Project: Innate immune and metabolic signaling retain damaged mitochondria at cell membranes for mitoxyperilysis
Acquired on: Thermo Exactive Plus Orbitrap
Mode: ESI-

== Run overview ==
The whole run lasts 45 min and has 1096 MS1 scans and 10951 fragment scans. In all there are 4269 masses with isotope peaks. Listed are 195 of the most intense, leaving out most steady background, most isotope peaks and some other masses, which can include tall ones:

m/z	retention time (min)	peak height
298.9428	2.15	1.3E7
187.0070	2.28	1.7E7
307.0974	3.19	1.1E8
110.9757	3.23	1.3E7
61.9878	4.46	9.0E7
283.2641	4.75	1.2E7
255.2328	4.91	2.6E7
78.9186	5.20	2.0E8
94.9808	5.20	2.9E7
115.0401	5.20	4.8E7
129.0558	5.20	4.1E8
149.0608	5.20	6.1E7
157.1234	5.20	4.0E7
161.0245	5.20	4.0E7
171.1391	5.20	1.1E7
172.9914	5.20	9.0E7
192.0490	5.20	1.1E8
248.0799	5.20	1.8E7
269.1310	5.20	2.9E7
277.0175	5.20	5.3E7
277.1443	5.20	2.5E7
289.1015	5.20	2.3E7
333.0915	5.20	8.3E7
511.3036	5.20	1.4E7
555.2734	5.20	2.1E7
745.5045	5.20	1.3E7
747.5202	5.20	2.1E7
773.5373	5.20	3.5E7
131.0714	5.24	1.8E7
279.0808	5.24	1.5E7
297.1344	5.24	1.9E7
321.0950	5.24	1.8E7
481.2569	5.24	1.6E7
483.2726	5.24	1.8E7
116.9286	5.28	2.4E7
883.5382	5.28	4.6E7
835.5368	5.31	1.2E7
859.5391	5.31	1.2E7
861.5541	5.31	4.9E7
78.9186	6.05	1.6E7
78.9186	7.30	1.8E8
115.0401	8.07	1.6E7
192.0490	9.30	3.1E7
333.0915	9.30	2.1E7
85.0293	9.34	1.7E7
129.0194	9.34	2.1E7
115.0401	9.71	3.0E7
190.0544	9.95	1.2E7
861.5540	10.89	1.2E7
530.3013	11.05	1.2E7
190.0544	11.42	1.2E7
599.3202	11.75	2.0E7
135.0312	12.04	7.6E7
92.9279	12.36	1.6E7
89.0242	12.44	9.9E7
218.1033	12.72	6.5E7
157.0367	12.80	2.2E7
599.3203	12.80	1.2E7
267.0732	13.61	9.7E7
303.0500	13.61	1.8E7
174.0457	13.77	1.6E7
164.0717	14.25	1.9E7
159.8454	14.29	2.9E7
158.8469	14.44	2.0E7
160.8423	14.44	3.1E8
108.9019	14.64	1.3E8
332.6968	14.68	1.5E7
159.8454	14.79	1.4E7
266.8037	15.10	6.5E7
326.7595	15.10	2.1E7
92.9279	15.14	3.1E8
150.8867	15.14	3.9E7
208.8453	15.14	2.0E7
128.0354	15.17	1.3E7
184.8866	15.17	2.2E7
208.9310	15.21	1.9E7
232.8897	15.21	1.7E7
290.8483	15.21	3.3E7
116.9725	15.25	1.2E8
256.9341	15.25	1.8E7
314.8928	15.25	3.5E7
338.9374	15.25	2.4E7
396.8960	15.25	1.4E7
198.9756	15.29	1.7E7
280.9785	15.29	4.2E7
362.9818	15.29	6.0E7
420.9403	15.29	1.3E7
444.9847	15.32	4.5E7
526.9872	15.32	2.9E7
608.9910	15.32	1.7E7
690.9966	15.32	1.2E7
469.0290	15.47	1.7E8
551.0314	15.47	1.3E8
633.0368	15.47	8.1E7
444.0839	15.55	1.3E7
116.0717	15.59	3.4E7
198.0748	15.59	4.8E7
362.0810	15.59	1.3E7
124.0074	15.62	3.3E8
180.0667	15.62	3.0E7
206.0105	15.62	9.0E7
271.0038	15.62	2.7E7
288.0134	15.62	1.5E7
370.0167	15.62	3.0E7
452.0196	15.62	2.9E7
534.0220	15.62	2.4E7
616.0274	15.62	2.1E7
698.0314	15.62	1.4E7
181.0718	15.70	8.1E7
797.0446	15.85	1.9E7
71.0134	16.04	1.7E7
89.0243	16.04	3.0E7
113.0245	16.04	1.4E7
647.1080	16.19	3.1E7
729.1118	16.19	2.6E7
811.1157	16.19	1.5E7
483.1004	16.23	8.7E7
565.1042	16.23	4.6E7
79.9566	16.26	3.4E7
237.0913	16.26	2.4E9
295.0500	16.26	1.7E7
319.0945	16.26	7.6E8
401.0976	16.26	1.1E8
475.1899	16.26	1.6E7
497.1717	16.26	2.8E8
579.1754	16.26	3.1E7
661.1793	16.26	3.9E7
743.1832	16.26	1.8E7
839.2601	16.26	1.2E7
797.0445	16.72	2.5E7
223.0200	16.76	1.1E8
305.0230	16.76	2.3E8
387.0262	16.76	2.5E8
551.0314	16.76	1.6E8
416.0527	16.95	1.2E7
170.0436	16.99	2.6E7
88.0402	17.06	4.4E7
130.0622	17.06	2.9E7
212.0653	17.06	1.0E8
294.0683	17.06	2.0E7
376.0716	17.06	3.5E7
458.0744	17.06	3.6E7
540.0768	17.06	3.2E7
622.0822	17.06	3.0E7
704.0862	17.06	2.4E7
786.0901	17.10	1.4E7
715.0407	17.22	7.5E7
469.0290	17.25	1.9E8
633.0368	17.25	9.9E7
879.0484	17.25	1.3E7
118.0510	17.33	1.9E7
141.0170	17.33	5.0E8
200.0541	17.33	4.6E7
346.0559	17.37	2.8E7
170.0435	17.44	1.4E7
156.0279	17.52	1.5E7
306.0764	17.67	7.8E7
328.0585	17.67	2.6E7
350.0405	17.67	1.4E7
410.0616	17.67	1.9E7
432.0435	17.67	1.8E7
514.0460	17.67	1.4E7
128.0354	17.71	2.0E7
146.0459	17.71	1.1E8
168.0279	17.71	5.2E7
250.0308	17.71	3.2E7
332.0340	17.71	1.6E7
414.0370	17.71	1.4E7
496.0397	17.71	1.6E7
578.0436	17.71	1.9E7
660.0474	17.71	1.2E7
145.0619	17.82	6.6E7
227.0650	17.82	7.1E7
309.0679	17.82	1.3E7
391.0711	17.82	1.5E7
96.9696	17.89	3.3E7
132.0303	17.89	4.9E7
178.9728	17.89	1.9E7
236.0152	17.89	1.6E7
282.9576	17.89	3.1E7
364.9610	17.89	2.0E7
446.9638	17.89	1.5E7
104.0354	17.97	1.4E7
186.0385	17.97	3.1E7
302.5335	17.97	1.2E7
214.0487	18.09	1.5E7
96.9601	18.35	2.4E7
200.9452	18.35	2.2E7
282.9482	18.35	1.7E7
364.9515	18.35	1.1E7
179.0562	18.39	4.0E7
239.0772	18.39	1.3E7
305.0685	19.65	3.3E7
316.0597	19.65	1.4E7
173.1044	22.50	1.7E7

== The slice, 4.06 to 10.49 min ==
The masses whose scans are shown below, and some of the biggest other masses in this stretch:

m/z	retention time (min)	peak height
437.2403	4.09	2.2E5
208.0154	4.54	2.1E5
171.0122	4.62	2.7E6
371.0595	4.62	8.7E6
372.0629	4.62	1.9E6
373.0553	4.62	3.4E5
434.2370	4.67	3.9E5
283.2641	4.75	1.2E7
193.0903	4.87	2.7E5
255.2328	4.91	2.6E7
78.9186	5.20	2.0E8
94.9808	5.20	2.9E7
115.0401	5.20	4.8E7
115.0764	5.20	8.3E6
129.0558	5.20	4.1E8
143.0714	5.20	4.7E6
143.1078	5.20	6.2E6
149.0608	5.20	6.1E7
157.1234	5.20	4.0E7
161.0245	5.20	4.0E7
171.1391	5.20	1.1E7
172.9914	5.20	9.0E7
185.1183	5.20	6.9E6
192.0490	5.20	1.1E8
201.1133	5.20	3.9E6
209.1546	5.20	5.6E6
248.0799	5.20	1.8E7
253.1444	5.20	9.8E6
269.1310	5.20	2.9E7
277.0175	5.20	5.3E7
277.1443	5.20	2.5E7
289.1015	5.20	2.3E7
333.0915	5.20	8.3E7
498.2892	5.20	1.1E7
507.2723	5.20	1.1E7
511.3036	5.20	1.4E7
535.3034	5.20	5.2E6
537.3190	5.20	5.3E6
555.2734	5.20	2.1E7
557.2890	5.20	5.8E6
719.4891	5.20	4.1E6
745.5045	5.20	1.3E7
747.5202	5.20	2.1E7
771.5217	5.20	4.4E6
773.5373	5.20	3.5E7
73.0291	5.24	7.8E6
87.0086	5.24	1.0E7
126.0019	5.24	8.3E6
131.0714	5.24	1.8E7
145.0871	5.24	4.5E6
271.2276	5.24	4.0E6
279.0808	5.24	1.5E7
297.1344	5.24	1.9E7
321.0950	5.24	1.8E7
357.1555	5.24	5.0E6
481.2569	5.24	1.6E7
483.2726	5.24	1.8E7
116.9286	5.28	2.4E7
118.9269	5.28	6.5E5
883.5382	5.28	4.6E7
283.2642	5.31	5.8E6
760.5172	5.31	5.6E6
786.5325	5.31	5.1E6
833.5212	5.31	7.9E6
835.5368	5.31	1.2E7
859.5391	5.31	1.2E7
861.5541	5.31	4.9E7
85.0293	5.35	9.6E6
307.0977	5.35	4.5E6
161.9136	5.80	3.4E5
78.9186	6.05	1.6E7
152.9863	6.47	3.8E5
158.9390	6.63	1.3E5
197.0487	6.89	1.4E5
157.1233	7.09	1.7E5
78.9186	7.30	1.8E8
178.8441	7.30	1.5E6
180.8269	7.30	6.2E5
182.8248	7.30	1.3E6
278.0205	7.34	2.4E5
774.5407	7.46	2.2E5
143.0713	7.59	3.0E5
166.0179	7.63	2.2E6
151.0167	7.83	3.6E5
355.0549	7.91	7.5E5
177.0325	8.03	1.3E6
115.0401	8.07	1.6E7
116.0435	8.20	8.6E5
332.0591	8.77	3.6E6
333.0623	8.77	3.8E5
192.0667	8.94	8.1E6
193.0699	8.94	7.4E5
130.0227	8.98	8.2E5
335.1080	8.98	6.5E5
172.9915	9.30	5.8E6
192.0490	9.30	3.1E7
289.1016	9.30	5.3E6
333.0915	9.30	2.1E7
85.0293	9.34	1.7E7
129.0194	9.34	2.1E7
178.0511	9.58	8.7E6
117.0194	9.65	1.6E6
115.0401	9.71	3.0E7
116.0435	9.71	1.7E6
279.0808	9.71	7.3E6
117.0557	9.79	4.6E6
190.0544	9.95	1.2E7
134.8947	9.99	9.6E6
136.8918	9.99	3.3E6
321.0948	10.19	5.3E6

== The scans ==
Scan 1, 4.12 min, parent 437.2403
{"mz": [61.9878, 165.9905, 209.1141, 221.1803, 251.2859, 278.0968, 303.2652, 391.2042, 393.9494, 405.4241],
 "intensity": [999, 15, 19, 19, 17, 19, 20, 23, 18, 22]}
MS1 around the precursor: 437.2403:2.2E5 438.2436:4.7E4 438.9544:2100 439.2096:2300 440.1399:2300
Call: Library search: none. Ranked ion formulas (unconfirmed): C21H33N4O6- 0.20.

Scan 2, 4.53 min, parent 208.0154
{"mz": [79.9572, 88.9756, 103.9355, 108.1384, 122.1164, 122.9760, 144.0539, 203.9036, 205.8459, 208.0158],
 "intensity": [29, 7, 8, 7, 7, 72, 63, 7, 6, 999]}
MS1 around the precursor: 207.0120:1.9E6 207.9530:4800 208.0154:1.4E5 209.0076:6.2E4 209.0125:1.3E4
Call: Ion formula C10H7O3S-; adduct and structure open. The selected precursor is its M+1 isotope peak.

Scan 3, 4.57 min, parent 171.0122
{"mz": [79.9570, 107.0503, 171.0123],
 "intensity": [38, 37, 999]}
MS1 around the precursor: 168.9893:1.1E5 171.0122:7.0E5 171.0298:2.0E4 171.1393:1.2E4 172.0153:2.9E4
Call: Likely p-Toluenesulfonic acid, Cc1ccc(S(=O)(=O)O)cc1 (C7H8O3S, [M-H]-).
Peaks: 107.0503 = C7H7O- (O2S lost); 171.0123 = C7H7O3S- precursor
Ranked candidates for C7H8O3S [M-H]-: p-Toluenesulfonic acid, Cc1ccc(S(=O)(=O)O)cc1 0.88; 2-Methylbenzenesulfonic acid, Cc1ccccc1S(=O)(=O)O 0.05; other 0.07

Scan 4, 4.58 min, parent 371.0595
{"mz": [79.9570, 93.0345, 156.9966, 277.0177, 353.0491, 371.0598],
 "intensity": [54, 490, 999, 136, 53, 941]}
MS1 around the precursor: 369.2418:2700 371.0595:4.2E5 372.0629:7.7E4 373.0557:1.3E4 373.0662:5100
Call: Tentatively 2-[hydroxy-bis(4-hydroxyphenyl)methyl]benzenesulfonic acid, O=S(=O)(O)c1ccccc1C(O)(c1ccc(O)cc1)c1ccc(O)cc1 (C19H16O6S, [M-H]-).
Peaks: 93.0345 = C6H5O-; 156.9966 = C6H5O3S-; 277.0177 = C13H9O5S- (C6H6O lost); 353.0491 = C19H13O5S- (H2O lost); 371.0598 = C19H15O6S- precursor
Ranked candidates for C19H16O6S [M-H]-: 2-[hydroxy-bis(4-hydroxyphenyl)methyl]benzenesulfonic acid, O=S(=O)(O)c1ccccc1C(O)(c1ccc(O)cc1)c1ccc(O)cc1 0.59; other 0.41

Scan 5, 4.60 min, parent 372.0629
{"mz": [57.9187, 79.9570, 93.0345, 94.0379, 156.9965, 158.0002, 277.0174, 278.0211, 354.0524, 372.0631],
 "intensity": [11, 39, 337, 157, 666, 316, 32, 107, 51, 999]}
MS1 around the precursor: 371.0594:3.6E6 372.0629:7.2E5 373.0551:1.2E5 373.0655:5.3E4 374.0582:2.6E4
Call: Tentatively 2-[hydroxy-bis(4-hydroxyphenyl)methyl]benzenesulfonic acid, O=S(=O)(O)c1ccccc1C(O)(c1ccc(O)cc1)c1ccc(O)cc1 (C19H16O6S, [M-H]-). The selected precursor is its M+1 isotope peak.

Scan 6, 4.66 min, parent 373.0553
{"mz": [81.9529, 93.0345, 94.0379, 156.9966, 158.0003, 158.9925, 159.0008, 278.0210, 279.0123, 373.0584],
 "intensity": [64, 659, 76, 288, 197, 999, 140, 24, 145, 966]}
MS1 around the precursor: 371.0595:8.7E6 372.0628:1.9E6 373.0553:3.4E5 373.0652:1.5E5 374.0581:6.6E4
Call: Ion formula probably C19H15O6S-. The selected precursor is its M+2 isotope peak.

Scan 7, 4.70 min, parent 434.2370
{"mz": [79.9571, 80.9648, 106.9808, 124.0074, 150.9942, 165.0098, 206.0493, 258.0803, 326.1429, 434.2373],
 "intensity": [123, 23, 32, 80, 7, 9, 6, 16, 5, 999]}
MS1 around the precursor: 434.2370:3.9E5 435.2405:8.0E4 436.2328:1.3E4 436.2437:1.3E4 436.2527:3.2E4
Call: A weak lead: FA 22:6 amide of taurine, C24H37NO4S, [M-H]-.
Peaks: 80.9648 = HO3S-; 106.9808 = C2H3O3S-; 124.0074 = C2H6NO3S-; 206.0493 = C7H12NO4S-; 258.0803 = C11H16NO4S-; 326.1429 = C16H24NO4S-; 434.2373 = C24H36NO4S- precursor

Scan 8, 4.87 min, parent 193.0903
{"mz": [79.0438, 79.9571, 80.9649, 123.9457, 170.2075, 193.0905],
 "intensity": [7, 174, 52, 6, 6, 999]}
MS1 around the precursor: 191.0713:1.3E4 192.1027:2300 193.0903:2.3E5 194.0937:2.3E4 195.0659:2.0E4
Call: Ion formula probably C8H17O3S-.
Peaks: 80.9649 = HO3S-; 193.0905 = C8H17O3S- precursor

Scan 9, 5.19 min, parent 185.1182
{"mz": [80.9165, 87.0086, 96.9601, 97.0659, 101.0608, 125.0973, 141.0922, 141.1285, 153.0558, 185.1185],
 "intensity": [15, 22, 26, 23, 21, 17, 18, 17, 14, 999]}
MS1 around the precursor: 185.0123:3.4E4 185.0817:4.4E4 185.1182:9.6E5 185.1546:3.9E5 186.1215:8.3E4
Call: Ion formula probably C10H17O3-.
Peaks: 87.0086 = C3H3O3- (C7H14 lost); 97.0659 = C6H9O- (C4H8O2 lost); 101.0608 = C5H9O2- (C5H8O lost); 125.0973 = C8H13O- (C2H4O2 lost); 141.0922 = C8H13O2- (C2H4O lost); 141.1285 = C9H17O- (CO2 lost); 185.1185 = C10H17O3- precursor

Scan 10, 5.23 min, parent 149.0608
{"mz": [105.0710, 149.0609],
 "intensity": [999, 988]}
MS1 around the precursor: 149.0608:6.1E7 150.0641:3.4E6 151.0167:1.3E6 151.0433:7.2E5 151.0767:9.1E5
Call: C9H9O2-; most likely C9H10O2 as [M-H]-. No structure assigned. This scan alone may not settle the call.
Peaks: 105.0710 = C8H9- (CO2 lost); 149.0609 = C9H9O2- precursor

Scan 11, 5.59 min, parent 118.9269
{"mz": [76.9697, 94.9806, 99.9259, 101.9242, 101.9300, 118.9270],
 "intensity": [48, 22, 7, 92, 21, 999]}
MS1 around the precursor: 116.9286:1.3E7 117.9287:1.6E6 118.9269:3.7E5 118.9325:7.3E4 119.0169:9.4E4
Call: Likely inorganic or metal-containing ion.

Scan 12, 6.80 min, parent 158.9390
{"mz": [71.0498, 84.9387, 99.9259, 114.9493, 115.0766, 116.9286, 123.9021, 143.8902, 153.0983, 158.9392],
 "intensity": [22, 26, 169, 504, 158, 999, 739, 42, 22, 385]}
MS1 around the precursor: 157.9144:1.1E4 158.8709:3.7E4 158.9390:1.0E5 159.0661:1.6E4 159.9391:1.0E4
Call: Likely inorganic or metal-containing ion.

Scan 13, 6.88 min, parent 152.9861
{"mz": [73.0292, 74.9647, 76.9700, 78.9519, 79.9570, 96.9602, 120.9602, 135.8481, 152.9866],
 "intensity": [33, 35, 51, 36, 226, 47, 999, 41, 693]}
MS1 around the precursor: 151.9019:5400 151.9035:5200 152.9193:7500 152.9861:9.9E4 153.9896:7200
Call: Tentatively 2-methoxy-2-oxoethanesulfonic acid, COC(=O)CS(=O)(=O)O (C3H6O5S, [M-H]-).
Peaks: 76.9700 = CHO2S- (C2H4O3 lost); 96.9602 = HO4S- (C3H4O lost); 120.9602 = C2HO4S- (CH4O lost); 152.9866 = C3H5O5S- precursor
Ranked candidates for C3H6O5S [M-H]-: 2-methoxy-2-oxoethanesulfonic acid, COC(=O)CS(=O)(=O)O 0.53; other 0.47

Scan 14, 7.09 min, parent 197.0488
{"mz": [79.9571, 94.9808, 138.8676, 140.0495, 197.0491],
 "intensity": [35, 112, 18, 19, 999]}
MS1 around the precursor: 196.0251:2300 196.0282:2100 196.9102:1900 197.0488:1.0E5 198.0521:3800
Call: C6H13O5S-; most likely C6H14O5S as [M-H]-. No structure assigned.
Peaks: 94.9808 = CH3O3S-; 197.0491 = C6H13O5S- precursor

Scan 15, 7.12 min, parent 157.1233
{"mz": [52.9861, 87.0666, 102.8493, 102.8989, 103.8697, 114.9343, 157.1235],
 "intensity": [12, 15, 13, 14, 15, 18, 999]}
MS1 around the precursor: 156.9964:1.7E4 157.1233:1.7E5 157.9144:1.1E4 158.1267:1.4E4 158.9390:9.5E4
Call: Ion formula probably C9H17O2-.

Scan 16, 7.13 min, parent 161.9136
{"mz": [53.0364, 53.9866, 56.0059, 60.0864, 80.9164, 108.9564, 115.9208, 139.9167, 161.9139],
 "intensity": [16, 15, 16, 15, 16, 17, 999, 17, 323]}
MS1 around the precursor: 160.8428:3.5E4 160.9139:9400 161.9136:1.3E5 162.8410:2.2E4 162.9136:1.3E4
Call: Likely inorganic or metal-containing ion.

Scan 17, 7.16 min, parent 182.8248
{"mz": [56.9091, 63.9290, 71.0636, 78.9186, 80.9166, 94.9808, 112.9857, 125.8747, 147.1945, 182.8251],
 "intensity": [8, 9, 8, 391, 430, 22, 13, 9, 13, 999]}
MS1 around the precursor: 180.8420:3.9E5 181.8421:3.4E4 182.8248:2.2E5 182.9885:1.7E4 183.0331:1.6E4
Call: Likely inorganic or metal-containing ion.

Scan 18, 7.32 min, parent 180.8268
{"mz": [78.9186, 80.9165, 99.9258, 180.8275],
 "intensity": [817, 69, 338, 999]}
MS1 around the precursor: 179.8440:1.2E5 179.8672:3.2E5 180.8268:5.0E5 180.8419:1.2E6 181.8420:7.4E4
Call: Likely inorganic or metal-containing ion. The spectrum may be mixed.

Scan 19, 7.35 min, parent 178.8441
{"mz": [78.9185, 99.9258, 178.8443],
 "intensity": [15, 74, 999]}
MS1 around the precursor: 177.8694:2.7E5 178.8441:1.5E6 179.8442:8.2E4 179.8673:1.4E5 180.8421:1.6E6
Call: Likely inorganic or metal-containing ion.

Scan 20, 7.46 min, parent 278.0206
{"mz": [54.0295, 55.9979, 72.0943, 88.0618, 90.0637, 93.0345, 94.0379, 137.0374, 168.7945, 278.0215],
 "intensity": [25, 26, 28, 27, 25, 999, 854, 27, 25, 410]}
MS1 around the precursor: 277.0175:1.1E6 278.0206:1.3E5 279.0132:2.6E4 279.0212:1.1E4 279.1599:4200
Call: Ion formula probably C13H9O5S-. The selected precursor is its M+1 isotope peak.

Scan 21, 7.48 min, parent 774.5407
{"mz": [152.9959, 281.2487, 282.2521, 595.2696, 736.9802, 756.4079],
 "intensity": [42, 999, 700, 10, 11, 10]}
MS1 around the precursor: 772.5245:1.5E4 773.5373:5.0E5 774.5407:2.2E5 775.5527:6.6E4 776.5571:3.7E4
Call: Ion formula probably C42H78O10P-.

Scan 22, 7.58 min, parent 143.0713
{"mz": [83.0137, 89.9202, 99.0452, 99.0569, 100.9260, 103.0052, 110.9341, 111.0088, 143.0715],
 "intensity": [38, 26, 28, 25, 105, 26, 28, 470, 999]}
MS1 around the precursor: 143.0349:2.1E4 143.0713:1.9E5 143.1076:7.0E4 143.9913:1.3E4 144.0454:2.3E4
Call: Ion formula C7H11O3-; adduct and structure open.

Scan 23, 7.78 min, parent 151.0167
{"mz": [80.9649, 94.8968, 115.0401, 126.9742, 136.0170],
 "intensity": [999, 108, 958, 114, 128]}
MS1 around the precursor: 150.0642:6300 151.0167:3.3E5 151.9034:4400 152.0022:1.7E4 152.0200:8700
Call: Likely inorganic or metal-containing ion. This scan alone may not settle the call.

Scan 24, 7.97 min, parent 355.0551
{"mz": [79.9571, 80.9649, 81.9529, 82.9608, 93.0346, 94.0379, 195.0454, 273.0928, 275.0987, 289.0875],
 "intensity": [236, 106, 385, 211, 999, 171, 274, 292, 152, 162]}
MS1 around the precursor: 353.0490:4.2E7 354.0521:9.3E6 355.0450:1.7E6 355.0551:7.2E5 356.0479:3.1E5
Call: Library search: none. No formula scored well. Small ions: 93.0346 C6H5O-. Commonly read as 93.0346 (phenolate), though other structures fit. The spectrum may be mixed.

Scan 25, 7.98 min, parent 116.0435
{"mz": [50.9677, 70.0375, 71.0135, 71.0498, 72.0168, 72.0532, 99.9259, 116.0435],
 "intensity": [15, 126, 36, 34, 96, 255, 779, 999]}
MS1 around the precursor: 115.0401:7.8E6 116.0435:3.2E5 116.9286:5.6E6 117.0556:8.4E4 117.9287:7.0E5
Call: Ion formula C5H7O3-; adduct and structure open. The selected precursor is its M+1 isotope peak.

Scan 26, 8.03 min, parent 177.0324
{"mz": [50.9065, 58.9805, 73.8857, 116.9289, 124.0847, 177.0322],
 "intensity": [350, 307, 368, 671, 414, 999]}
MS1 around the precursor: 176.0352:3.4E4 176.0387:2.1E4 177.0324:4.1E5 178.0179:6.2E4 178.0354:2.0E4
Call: Likely inorganic or metal-containing ion.

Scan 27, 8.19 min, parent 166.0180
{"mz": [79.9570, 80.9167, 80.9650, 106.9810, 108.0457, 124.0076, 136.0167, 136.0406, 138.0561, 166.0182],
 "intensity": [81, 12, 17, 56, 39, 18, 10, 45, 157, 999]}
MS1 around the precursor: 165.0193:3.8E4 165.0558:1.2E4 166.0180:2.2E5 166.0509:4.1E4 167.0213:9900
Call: Ion formula C4H8NO4S-; adduct and structure open.

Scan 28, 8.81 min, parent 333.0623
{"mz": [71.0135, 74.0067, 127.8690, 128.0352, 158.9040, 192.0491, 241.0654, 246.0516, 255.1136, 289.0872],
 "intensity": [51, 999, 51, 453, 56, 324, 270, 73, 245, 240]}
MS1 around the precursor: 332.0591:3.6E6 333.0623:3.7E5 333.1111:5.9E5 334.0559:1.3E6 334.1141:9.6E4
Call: Tentatively 5'-methylthioadenosine, CSCC1OC(n2cnc3c(N)ncnc32)C(O)C1O (C11H15N5O3S, [M+Cl]-). The selected precursor is its M+1 isotope peak. The spectrum may be mixed.

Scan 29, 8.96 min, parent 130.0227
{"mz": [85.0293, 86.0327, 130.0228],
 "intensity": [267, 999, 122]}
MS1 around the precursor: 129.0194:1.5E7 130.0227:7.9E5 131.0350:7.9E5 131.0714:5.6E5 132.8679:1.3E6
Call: Ion formula C5H5O4-; adduct and structure open. The selected precursor is its M+1 isotope peak.

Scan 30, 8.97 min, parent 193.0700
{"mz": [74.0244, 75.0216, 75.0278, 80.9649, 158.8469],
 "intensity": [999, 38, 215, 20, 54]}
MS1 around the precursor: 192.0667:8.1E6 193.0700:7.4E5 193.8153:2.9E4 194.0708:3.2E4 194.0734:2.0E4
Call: Likely Phenylacetylglycine, O=C(O)CNC(=O)Cc1ccccc1 (C10H11NO3, [M-H]-). The selected precursor is its M+1 isotope peak.

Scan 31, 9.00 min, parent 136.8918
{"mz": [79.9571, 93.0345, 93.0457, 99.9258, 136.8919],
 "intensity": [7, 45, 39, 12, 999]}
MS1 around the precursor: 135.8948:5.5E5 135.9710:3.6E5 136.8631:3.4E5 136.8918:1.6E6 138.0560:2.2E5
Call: Likely inorganic or metal-containing ion. This scan alone may not settle the call.

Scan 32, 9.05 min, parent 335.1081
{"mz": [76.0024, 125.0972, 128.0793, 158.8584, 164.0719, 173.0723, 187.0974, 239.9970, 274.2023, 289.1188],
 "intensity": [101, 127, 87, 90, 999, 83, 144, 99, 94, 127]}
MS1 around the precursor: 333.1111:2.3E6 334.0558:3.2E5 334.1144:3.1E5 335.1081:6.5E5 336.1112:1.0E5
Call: C16H19N2O4S-; most likely C15H18N2O2S as [M+HCOO]-. No structure assigned. This ion alone may not settle the call.
Peaks: 125.0972 = C8H13O-; 164.0719 = C9H10NO2-; 173.0723 = C10H9N2O-; 187.0974 = C9H15O4-; 289.1188 = C15H17N2O4- (CH2S lost)

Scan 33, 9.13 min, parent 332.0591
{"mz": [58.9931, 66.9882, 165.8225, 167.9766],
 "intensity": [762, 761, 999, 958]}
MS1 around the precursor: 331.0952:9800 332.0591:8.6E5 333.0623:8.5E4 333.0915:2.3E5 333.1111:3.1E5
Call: Ion formula probably C11H15ClN5O3S-. This scan alone may not settle the call. Much of the strong signal is not assigned to this ion.

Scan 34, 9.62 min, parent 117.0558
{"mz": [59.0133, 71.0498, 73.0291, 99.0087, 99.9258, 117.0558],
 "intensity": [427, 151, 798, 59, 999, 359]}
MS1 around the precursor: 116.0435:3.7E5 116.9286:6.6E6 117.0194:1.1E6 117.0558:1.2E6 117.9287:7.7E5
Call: Ion formula C5H9O3-; adduct and structure open. This scan alone may not settle the call. The spectrum may be mixed.
Peaks: 59.0133 = C2H3O2- (C3H6O lost); 71.0498 = C4H7O- (CH2O2 lost); 73.0291 = C3H5O2- (C2H4O lost); 117.0558 = C5H9O3- precursor

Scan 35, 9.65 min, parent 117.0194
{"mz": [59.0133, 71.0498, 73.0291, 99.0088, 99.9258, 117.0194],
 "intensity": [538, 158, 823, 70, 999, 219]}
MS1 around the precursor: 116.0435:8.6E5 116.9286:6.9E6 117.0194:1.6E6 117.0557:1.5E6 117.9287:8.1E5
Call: Ion formula C4H5O4-; adduct and structure open. The spectrum may be mixed.
Peaks: 59.0133 = C2H3O2- (C2H2O2 lost); 73.0291 = C3H5O2- (CO2 lost); 99.0088 = C4H3O3- (H2O lost); 117.0194 = C4H5O4- precursor

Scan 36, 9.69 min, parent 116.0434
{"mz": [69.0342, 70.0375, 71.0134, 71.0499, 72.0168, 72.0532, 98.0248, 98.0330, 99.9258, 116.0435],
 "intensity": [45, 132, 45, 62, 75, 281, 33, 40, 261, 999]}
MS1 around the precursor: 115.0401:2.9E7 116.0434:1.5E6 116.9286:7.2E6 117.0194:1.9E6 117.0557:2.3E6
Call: Ion formula C5H7O3-; adduct and structure open. The selected precursor is its M+1 isotope peak.

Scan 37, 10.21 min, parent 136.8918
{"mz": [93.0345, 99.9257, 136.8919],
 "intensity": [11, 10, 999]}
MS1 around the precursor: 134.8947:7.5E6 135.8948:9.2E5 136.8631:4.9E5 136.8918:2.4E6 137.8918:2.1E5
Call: Likely inorganic or metal-containing ion. This scan alone may not settle the call.

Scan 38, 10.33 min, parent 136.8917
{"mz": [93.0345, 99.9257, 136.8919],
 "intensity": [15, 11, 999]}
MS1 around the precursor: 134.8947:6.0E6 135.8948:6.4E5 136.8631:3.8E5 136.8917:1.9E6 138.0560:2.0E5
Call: Likely inorganic or metal-containing ion. This scan alone may not settle the call.

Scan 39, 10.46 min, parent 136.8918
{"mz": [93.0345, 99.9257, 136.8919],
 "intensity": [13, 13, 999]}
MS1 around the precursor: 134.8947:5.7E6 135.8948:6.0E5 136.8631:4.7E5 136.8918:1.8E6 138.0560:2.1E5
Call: Likely inorganic or metal-containing ion. This scan alone may not settle the call.

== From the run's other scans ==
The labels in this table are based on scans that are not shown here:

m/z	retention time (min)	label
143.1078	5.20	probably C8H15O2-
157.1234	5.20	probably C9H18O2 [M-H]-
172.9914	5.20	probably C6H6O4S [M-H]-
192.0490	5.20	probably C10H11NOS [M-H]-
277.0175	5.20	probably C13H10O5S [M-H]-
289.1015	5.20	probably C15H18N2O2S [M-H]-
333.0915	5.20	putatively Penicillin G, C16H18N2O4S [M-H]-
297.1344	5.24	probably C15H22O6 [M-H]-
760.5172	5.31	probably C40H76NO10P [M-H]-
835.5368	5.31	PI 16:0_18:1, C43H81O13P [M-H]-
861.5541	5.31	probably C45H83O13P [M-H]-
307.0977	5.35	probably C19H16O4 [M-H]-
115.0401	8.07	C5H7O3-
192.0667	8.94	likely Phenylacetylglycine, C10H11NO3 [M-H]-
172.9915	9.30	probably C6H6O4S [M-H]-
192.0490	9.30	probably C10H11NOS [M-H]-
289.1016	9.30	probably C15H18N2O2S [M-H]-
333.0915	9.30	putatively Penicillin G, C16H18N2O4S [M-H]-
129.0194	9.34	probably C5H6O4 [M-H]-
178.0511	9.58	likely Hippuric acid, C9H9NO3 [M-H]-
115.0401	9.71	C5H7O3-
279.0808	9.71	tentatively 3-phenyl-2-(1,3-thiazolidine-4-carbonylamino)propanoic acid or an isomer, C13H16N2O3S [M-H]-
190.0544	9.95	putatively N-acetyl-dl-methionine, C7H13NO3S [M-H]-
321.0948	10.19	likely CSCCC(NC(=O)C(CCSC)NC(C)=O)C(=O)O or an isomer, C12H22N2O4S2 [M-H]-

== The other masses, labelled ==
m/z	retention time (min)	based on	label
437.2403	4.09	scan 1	no label
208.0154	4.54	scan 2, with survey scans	probably an isotope peak of 207.0121
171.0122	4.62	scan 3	likely p-Toluenesulfonic acid, C7H8O3S [M-H]-, usually a lab contaminant
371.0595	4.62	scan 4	tentatively 2-[hydroxy-bis(4-hydroxyphenyl)methyl]benzenesulfonic acid, C19H16O6S [M-H]-, usually a lab contaminant
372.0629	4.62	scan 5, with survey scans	probably an isotope peak of 371.0595
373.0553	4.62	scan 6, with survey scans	probably an isotope peak of 371.0595
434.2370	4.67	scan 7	tentatively FA 22:6 amide of taurine, C24H37NO4S [M-H]-
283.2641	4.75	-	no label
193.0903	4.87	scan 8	tentatively C8H17O3S-
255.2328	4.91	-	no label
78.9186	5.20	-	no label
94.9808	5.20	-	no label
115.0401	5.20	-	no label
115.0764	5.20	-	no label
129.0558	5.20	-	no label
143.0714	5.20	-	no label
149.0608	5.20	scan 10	probably C9H10O2 [M-H]-
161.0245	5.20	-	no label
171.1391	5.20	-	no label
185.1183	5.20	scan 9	tentatively C10H17O3-
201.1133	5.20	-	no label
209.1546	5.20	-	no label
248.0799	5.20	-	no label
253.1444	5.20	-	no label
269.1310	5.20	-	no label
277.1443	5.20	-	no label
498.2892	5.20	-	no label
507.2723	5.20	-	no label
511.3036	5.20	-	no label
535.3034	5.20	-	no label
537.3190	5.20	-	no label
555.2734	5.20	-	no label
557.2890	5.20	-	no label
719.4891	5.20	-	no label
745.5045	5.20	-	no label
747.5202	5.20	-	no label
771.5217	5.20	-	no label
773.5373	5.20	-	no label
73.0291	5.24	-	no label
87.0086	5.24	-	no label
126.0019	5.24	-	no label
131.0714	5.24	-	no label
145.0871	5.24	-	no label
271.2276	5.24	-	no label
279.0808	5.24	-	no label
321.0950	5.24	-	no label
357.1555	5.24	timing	probably [M+CH3COO]- of the molecule that gives 297.1344 (C15H22O6)
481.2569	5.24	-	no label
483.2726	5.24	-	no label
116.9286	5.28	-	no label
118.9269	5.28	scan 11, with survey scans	probably an isotope peak of 116.9286
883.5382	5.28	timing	probably [M+Na-2H]- of the molecule that gives 861.5541 (C45H83O13P)
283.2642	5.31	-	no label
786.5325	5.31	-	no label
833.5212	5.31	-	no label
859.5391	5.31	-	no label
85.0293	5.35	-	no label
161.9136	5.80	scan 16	probably an inorganic or metal-containing ion
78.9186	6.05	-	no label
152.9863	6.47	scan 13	tentatively 2-methoxy-2-oxoethanesulfonic acid, C3H6O5S [M-H]-
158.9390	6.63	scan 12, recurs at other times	probably an inorganic or metal-containing ion (perhaps background, or a peak's tail)
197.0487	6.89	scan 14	probably C6H14O5S [M-H]-
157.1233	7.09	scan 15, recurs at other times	tentatively C9H17O2- (perhaps background, or a peak's tail)
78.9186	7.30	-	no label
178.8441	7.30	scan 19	probably an inorganic or metal-containing ion
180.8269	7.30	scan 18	probably an inorganic or metal-containing ion
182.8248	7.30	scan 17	probably an inorganic or metal-containing ion
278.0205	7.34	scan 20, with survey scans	probably an isotope peak of 277.0173
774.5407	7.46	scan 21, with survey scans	probably an isotope peak of 773.5374
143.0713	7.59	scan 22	probably C7H11O3-
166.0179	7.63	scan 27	probably C4H8NO4S-
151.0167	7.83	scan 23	probably an inorganic or metal-containing ion
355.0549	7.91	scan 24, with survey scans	probably an isotope peak of 353.0490
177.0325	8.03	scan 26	probably an inorganic or metal-containing ion
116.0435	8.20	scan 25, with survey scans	probably an isotope peak of 115.0401
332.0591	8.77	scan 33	tentatively C11H15ClN5O3S- (the spectrum may be mixed)
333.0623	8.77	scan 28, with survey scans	probably an isotope peak of 332.0591
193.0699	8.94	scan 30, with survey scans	probably an isotope peak of 192.0667
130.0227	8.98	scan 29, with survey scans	probably an isotope peak of 129.0194
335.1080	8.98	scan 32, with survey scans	probably an isotope peak of 333.1111, and not the ion that its scan alone suggests
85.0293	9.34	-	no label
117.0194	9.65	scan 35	C4H5O4- (the spectrum may be mixed)
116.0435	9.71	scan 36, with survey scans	probably an isotope peak of 115.0401
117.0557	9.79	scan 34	probably C5H9O3- (the spectrum may be mixed)
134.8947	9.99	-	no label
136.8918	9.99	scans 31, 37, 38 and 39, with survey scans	probably an isotope peak of 134.8947

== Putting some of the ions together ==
- At 5.24 min, 2 masses probably come from one molecule, C15H22O6: 297.1344 [M-H]- and 357.1555 [M+CH3COO]-.
- At 5.31 min, 2 masses probably come from one molecule, C45H83O13P: 861.5541 [M-H]- and 883.5382 [M+Na-2H]-.